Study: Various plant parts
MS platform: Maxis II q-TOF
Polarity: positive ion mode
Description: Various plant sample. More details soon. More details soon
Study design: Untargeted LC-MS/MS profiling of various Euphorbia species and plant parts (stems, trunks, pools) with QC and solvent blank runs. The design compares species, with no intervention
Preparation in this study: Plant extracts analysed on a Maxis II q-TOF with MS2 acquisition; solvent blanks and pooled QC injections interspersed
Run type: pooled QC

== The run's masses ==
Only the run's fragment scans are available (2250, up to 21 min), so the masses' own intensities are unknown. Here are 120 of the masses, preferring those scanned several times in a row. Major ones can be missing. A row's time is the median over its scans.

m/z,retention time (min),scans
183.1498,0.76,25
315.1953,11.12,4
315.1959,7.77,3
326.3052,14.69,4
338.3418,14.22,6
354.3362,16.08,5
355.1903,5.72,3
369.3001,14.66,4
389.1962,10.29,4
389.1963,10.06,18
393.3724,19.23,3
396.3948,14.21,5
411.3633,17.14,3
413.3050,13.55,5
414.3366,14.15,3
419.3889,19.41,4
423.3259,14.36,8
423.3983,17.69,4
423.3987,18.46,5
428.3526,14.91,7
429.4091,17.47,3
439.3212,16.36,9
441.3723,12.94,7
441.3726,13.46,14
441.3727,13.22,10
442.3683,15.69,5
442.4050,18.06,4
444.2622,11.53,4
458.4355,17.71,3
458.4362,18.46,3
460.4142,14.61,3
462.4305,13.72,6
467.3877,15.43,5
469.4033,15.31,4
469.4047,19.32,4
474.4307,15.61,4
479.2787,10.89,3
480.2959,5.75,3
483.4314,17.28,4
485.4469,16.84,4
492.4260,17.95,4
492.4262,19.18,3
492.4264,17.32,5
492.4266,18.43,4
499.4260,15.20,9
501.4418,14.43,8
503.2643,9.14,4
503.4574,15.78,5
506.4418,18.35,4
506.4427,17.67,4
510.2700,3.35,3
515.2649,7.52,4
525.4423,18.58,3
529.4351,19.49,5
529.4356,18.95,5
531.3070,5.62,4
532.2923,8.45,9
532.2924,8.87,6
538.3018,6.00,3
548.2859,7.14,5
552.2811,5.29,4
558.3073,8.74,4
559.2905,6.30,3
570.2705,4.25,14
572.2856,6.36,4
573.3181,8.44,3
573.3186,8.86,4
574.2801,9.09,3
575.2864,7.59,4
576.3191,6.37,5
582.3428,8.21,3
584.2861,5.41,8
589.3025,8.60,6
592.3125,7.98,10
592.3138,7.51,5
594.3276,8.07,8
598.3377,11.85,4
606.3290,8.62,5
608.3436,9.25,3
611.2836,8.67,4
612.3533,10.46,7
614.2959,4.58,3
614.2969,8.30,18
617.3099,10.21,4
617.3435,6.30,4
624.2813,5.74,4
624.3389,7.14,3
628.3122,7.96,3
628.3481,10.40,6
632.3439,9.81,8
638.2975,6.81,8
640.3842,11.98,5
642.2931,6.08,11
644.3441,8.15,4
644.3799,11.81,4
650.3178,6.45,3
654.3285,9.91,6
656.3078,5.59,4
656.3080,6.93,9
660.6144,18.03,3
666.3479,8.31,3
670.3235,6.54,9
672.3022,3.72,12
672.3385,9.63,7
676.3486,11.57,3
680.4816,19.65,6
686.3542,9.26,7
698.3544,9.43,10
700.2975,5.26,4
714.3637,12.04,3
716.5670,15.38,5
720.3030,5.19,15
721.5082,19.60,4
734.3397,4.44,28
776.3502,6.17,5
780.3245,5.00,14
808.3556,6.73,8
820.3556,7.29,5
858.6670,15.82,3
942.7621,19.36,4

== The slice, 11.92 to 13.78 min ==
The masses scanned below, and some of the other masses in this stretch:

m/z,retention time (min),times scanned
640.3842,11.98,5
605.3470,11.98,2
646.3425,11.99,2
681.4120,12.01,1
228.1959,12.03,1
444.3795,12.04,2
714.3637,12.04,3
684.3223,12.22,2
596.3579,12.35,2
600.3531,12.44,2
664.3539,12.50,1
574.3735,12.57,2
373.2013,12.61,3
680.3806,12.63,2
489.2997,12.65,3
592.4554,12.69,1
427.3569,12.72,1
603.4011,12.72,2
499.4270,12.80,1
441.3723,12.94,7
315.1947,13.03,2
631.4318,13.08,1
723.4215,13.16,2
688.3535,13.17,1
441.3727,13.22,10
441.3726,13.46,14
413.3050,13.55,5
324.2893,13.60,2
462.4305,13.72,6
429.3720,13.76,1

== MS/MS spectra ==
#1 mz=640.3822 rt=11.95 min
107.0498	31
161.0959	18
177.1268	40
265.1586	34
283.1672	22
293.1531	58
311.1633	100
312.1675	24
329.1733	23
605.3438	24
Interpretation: Likely formula C37H50O8 ([M+NH4]+, ion C37H54NO8+). Class: Prenol lipids.
Fragment ions: 107.0498: C7H7O+; 161.0959: C11H13O+; 177.1268: C12H17O+; 265.1586: C19H21O+; 283.1672: C19H23O2+; 293.1531: C20H21O2+; 311.1633: C20H23O3+; 329.1733: C20H25O4+; 605.3438: C37H49O7+ (loss of H2O + NH3)

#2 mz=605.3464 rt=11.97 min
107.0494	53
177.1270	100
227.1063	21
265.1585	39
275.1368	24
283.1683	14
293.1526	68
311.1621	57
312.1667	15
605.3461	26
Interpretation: Appears at about the same time as scan 1, and together they fit one molecule, C37H50O8, as [M+NH4]+ there and [M+H-H2O]+ here. So this ion is probably C37H49O7+.
Fragment ions: 107.0494: C7H7O+; 177.1270: C12H17O+; 227.1063: C15H15O2+; 265.1585: C19H21O+; 283.1683: C19H23O2+; 293.1526: C20H21O2+; 311.1621: C20H23O3+; 605.3461: C37H49O7+ precursor

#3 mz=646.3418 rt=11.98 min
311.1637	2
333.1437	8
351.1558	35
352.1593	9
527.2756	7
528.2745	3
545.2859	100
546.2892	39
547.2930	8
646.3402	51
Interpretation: Tentative formulas, best first: C31H52NO13+ 0.12. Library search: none.

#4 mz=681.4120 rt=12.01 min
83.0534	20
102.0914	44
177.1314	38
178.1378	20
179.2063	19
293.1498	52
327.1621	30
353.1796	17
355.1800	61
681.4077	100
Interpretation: The ion is C39H57N2O8+. Another ion of the same compound would help confirm this.
Fragment ions: 102.0914: C5H12NO+; 355.1800: C24H23N2O+; 681.4077: C39H57N2O8+ precursor

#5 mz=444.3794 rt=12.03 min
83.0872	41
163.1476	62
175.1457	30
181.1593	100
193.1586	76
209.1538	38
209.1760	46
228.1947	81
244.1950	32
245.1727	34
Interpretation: Ion formula probably C29H50NO2+. This scan alone may not settle the call.
Fragment ions: 83.0872: C6H11+; 163.1476: C12H19+; 175.1457: C13H19+; 181.1593: C12H21O+; 193.1586: C13H21O+; 209.1538: C13H21O2+; 228.1947: C13H26NO2+

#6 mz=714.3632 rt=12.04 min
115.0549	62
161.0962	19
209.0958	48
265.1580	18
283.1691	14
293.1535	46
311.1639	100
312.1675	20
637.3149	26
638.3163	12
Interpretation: Likely formula C42H48O9 ([M+NH4]+, ion C42H52NO9+).
Fragment ions: 115.0549: C9H7+; 161.0962: C11H13O+; 209.0958: C15H13O+; 265.1580: C19H21O+; 283.1691: C19H23O2+; 293.1535: C20H21O2+; 311.1639: C20H23O3+; 637.3149: C40H45O7+ (loss of C2H7NO2)

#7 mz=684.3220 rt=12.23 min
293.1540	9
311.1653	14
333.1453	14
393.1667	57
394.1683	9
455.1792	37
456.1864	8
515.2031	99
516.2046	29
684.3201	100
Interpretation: Tentative formulas, best first: C33H50NO14+ 0.16. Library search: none.

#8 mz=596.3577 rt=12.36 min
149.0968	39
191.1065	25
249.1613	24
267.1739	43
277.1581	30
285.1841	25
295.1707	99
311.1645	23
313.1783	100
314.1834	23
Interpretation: Ion formula probably C35H50NO7+.
Fragment ions: 149.0968: C10H13O+; 191.1065: C12H15O2+; 249.1613: C19H21+; 267.1739: C19H23O+; 277.1581: C20H21O+; 285.1841: C19H25O2+; 295.1707: C20H23O2+; 311.1645: C20H23O3+; 313.1783: C20H25O3+

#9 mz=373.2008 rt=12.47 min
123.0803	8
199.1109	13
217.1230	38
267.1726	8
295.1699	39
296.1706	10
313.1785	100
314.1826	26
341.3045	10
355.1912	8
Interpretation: Likely formula C22H28O5 ([M+H]+, ion C22H29O5+).
Fragment ions: 123.0803: C8H11O+; 199.1109: C14H15O+ (loss of C8H14O4); 217.1230: C14H17O2+ (loss of C8H12O3); 267.1726: C19H23O+ (loss of C3H6O4); 295.1699: C20H23O2+ (loss of C2H6O3); 313.1785: C20H25O3+ (loss of C2H4O2); 355.1912: C22H27O4+ (loss of H2O)

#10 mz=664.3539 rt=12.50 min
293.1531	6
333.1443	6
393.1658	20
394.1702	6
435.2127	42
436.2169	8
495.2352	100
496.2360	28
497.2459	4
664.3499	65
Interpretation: Tentative formulas, best first: C31H54NO14+ 0.19. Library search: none.

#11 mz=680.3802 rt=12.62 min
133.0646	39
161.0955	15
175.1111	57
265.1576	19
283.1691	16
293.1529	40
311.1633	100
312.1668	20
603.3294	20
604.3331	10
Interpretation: Likely formula C39H50O9 ([M+NH4]+, ion C39H54NO9+).
Fragment ions: 133.0646: C9H9O+; 161.0955: C11H13O+; 175.1111: C12H15O+; 265.1576: C19H21O+; 283.1691: C19H23O2+; 293.1529: C20H21O2+; 311.1633: C20H23O3+; 603.3294: C37H47O7+ (loss of C2H7NO2)

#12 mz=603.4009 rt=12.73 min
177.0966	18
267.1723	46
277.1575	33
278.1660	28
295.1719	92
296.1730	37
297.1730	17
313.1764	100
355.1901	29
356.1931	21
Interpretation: The ion is C34H55N2O7+. Another ion of the same compound would help confirm this.
Fragment ions: 277.1575: C20H21O+; 355.1901: C22H27O4+

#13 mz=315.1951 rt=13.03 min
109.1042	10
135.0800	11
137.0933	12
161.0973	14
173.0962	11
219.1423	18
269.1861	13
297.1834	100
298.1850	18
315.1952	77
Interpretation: The ion is C20H27O3+.
Fragment ions: 135.0800: C9H11O+ (loss of C11H16O2); 161.0973: C11H13O+ (loss of C9H14O2); 173.0962: C12H13O+ (loss of C8H14O2); 297.1834: C20H25O2+ (loss of H2O); 315.1952: C20H27O3+ precursor

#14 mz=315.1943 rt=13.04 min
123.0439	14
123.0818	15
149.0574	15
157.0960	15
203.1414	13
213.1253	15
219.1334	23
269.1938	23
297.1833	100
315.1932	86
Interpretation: The ion is C20H27O3+.
Fragment ions: 123.0439: C7H7O2+ (loss of C13H20O); 123.0818: C8H11O+ (loss of C12H16O2); 203.1414: C14H19O+ (loss of C6H8O2); 213.1253: C15H17O+ (loss of C5H10O2); 297.1833: C20H25O2+ (loss of H2O); 315.1932: C20H27O3+ precursor
Structure candidates for C20H28O4 [M+H-H2O]+, most likely first: CC(C)(O)c1ccc2c(c1)C(O)CC1C(C)(C(=O)O)CCCC21C (15%); something else (85%)

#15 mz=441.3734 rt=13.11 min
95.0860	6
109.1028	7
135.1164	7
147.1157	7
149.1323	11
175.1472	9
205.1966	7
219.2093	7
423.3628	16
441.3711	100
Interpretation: The ion is C30H49O2+.
Fragment ions: 95.0860: C7H11+; 109.1028: C8H13+; 135.1164: C10H15+; 147.1157: C11H15+; 149.1323: C11H17+; 175.1472: C13H19+; 205.1966: C15H25+; 219.2093: C16H27+; 423.3628: C30H47O+ (loss of H2O); 441.3711: C30H49O2+ precursor

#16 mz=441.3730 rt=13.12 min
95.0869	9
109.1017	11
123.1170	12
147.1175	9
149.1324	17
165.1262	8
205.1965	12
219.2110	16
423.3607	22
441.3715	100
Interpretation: The ion is C30H49O2+.
Fragment ions: 95.0869: C7H11+; 109.1017: C8H13+; 123.1170: C9H15+; 147.1175: C11H15+; 149.1324: C11H17+; 165.1262: C11H17O+; 205.1965: C15H25+; 219.2110: C16H27+; 423.3607: C30H47O+ (loss of H2O); 441.3715: C30H49O2+ precursor

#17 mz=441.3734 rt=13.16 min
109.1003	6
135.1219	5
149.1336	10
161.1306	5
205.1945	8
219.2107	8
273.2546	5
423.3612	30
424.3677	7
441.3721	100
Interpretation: The ion is C30H49O2+.
Fragment ions: 109.1003: C8H13+; 149.1336: C11H17+; 161.1306: C12H17+; 205.1945: C15H25+; 219.2107: C16H27+; 273.2546: C20H33+ (loss of C10H16O2); 423.3612: C30H47O+ (loss of H2O); 441.3721: C30H49O2+ precursor

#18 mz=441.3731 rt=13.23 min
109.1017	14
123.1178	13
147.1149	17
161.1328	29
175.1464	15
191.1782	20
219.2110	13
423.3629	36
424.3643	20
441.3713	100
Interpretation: The ion is C30H49O2+.
Fragment ions: 109.1017: C8H13+; 123.1178: C9H15+; 147.1149: C11H15+; 161.1328: C12H17+; 175.1464: C13H19+; 191.1782: C14H23+; 219.2110: C16H27+; 423.3629: C30H47O+ (loss of H2O); 441.3713: C30H49O2+ precursor

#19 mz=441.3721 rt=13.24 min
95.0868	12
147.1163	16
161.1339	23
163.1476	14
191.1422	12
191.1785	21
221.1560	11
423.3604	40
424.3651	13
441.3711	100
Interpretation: The ion is C30H49O2+.
Fragment ions: 95.0868: C7H11+; 147.1163: C11H15+; 161.1339: C12H17+; 163.1476: C12H19+; 191.1422: C13H19O+; 191.1785: C14H23+; 423.3604: C30H47O+ (loss of H2O); 441.3711: C30H49O2+ precursor

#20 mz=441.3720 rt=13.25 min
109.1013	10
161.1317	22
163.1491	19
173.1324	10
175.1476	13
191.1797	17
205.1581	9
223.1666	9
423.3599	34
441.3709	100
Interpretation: The ion is C30H49O2+. Class: Prenol lipids.
Fragment ions: 109.1013: C8H13+; 161.1317: C12H17+; 163.1491: C12H19+; 173.1324: C13H17+; 175.1476: C13H19+; 191.1797: C14H23+; 205.1581: C14H21O+; 223.1666: C14H23O2+; 423.3599: C30H47O+ (loss of H2O); 441.3709: C30H49O2+ precursor

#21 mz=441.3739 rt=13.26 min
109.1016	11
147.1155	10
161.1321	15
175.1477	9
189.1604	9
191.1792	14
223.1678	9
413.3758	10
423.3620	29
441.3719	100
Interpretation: The ion is C30H49O2+.
Fragment ions: 109.1016: C8H13+; 147.1155: C11H15+; 161.1321: C12H17+; 175.1477: C13H19+; 191.1792: C14H23+; 223.1678: C14H23O2+; 413.3758: C29H49O+ (loss of CO); 423.3620: C30H47O+ (loss of H2O); 441.3719: C30H49O2+ precursor

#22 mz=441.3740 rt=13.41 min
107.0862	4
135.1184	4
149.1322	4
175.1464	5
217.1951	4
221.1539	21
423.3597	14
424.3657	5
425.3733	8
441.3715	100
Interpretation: The ion is C30H49O2+.
Fragment ions: 107.0862: C8H11+; 135.1184: C10H15+; 149.1322: C11H17+; 175.1464: C13H19+; 217.1951: C16H25+; 221.1539: C14H21O2+; 423.3597: C30H47O+ (loss of H2O); 441.3715: C30H49O2+ precursor

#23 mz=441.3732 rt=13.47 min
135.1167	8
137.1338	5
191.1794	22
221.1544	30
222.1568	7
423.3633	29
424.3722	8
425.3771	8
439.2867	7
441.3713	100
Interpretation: Ion formula probably C30H49O2+.
Fragment ions: 135.1167: C10H15+; 137.1338: C10H17+; 191.1794: C14H23+; 221.1544: C14H21O2+; 423.3633: C30H47O+ (loss of H2O); 441.3713: C30H49O2+ precursor

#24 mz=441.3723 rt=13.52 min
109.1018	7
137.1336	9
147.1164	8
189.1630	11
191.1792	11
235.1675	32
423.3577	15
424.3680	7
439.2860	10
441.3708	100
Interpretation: Likely formula C30H48O2 ([M+H]+, ion C30H49O2+).
Fragment ions: 109.1018: C8H13+; 137.1336: C10H17+; 147.1164: C11H15+; 189.1630: C14H21+; 191.1792: C14H23+; 235.1675: C15H23O2+; 423.3577: C30H47O+ (loss of H2O); 441.3708: C30H49O2+ precursor

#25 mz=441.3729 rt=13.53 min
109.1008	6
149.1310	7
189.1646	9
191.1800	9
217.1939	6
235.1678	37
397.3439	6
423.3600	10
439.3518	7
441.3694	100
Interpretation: Likely formula C30H48O2 ([M+H]+, ion C30H49O2+).
Fragment ions: 109.1008: C8H13+; 149.1310: C11H17+; 189.1646: C14H21+; 191.1800: C14H23+; 217.1939: C16H25+; 235.1678: C15H23O2+; 397.3439: C28H45O+ (loss of C2H4O); 423.3600: C30H47O+ (loss of H2O); 441.3694: C30H49O2+ precursor

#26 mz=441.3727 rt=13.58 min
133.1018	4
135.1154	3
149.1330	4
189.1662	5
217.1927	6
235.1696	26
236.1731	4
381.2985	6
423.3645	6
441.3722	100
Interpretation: The ion is C30H49O2+.
Fragment ions: 133.1018: C10H13+; 135.1154: C10H15+; 149.1330: C11H17+; 217.1927: C16H25+; 235.1696: C15H23O2+; 423.3645: C30H47O+ (loss of H2O); 441.3722: C30H49O2+ precursor

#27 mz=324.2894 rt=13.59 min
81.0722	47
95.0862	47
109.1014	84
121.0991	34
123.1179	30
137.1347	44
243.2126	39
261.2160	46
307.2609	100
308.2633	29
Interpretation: The ion is C20H38NO2+.
Fragment ions: 95.0862: C7H11+; 109.1014: C8H13+; 121.0991: C9H13+; 123.1179: C9H15+; 243.2126: C18H27+; 307.2609: C20H35O2+ (loss of NH3)

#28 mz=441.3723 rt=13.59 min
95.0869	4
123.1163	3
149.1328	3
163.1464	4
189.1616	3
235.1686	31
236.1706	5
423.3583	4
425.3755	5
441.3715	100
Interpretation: The ion is C30H49O2+.
Fragment ions: 95.0869: C7H11+; 123.1163: C9H15+; 149.1328: C11H17+; 163.1464: C12H19+; 189.1616: C14H21+; 235.1686: C15H23O2+; 423.3583: C30H47O+ (loss of H2O)

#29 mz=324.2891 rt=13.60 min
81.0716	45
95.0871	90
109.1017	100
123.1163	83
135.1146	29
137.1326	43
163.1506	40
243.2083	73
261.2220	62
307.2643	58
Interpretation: Likely formula C20H34O2 ([M+NH4]+, ion C20H38NO2+).
Fragment ions: 95.0871: C7H11+; 109.1017: C8H13+; 123.1163: C9H15+; 137.1326: C10H17+ (loss of C10H21NO2); 243.2083: C18H27+; 261.2220: C18H29O+; 307.2643: C20H35O2+ (loss of NH3)

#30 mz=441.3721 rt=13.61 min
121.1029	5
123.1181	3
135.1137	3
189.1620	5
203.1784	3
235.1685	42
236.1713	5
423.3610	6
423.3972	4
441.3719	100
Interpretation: The ion is C30H49O2+.
Fragment ions: 123.1181: C9H15+; 189.1620: C14H21+; 203.1784: C15H23+; 235.1685: C15H23O2+; 423.3610: C30H47O+ (loss of H2O); 441.3719: C30H49O2+ precursor
Structure candidates for C30H48O2 [M+H]+, most likely first: 11-oxo-alpha-amyrin, CC1CCC2(C)CCC3(C)C(=CC(=O)C4C5(C)CCC(O)C(C)(C)C5CCC43C)C2C1C (10%); Roburic acid, C=C(C)C1CCC2(C)C(CC=C3C4C(C)C(C)CCC4(C)CCC32C)C1(C)CCC(=O)O (7%); something else (83%)

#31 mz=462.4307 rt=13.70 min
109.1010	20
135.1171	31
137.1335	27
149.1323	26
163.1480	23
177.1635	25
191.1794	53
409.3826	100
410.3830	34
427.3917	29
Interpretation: Likely formula C30H52O2 ([M+NH4]+, ion C30H56NO2+).
Fragment ions: 109.1010: C8H13+; 135.1171: C10H15+; 137.1335: C10H17+; 149.1323: C11H17+; 163.1480: C12H19+; 177.1635: C13H21+; 191.1794: C14H23+; 409.3826: C30H49+ (loss of 2 H2O + NH3); 427.3917: C30H51O+ (loss of H2O + NH3)

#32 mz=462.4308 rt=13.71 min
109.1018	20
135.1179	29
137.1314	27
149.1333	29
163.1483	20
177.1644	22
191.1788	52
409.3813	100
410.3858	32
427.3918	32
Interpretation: Likely formula C30H52O2 ([M+NH4]+, ion C30H56NO2+).
Fragment ions: 109.1018: C8H13+; 135.1179: C10H15+; 137.1314: C10H17+; 149.1333: C11H17+; 163.1483: C12H19+; 177.1644: C13H21+; 191.1788: C14H23+; 409.3813: C30H49+ (loss of 2 H2O + NH3); 427.3918: C30H51O+ (loss of H2O + NH3)

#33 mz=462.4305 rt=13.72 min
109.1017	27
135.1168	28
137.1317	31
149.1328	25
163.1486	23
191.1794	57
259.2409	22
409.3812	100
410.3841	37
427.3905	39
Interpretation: Likely formula C30H52O2 ([M+NH4]+, ion C30H56NO2+).
Fragment ions: 109.1017: C8H13+; 135.1168: C10H15+; 137.1317: C10H17+; 149.1328: C11H17+; 163.1486: C12H19+; 191.1794: C14H23+; 259.2409: C19H31+; 409.3812: C30H49+ (loss of 2 H2O + NH3); 427.3905: C30H51O+ (loss of H2O + NH3)

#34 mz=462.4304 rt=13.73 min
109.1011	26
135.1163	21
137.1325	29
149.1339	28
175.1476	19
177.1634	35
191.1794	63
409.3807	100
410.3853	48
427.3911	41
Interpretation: Likely formula C30H52O2 ([M+NH4]+, ion C30H56NO2+).
Fragment ions: 109.1011: C8H13+; 135.1163: C10H15+; 137.1325: C10H17+; 149.1339: C11H17+; 175.1476: C13H19+; 177.1634: C13H21+; 191.1794: C14H23+; 409.3807: C30H49+ (loss of 2 H2O + NH3); 427.3911: C30H51O+ (loss of H2O + NH3)

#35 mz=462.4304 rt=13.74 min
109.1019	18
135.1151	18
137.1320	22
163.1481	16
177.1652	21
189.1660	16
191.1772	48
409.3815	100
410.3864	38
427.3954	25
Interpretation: Likely formula C30H52O2 ([M+NH4]+, ion C30H56NO2+).
Fragment ions: 109.1019: C8H13+; 135.1151: C10H15+; 137.1320: C10H17+; 163.1481: C12H19+; 177.1652: C13H21+; 191.1772: C14H23+; 409.3815: C30H49+ (loss of 2 H2O + NH3); 427.3954: C30H51O+ (loss of H2O + NH3)

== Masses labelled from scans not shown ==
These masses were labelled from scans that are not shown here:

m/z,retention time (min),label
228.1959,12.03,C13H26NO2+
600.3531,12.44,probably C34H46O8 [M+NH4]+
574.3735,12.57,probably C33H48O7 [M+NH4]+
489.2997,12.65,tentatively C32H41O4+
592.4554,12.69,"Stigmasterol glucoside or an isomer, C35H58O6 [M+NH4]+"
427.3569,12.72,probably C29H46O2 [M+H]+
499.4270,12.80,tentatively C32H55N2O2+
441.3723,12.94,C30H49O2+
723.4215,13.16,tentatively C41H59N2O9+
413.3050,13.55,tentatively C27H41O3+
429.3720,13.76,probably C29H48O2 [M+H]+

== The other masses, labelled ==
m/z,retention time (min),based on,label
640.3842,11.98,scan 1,probably C37H50O8 [M+NH4]+
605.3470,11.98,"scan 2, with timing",probably [M+H-H2O]+ of the molecule that gives 640.3842 (C37H50O8)
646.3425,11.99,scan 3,unlabelled
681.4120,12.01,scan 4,probably C39H57N2O8+
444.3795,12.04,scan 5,tentatively C29H50NO2+
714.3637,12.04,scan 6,probably C42H48O9 [M+NH4]+
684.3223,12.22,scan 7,unlabelled
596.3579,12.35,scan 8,tentatively C35H50NO7+
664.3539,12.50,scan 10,unlabelled
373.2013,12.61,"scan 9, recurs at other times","probably C22H28O5 [M+H]+ (perhaps background, or a peak's tail)"
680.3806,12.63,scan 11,probably C39H50O9 [M+NH4]+
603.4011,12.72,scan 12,probably C34H55N2O7+
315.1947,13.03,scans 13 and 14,C20H27O3+
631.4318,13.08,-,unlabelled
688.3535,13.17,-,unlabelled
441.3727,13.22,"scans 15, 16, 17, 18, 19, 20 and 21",C30H49O2+
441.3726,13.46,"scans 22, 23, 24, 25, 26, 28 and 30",probably C30H48O2 [M+H]+
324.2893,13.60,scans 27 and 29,probably C20H34O2 [M+NH4]+
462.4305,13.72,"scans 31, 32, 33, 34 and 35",probably C30H52O2 [M+NH4]+

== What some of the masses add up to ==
- At 11.98 min, 2 masses probably come from one molecule, C37H50O8: 640.3842 [M+NH4]+ and 605.3470 [M+H-H2O]+.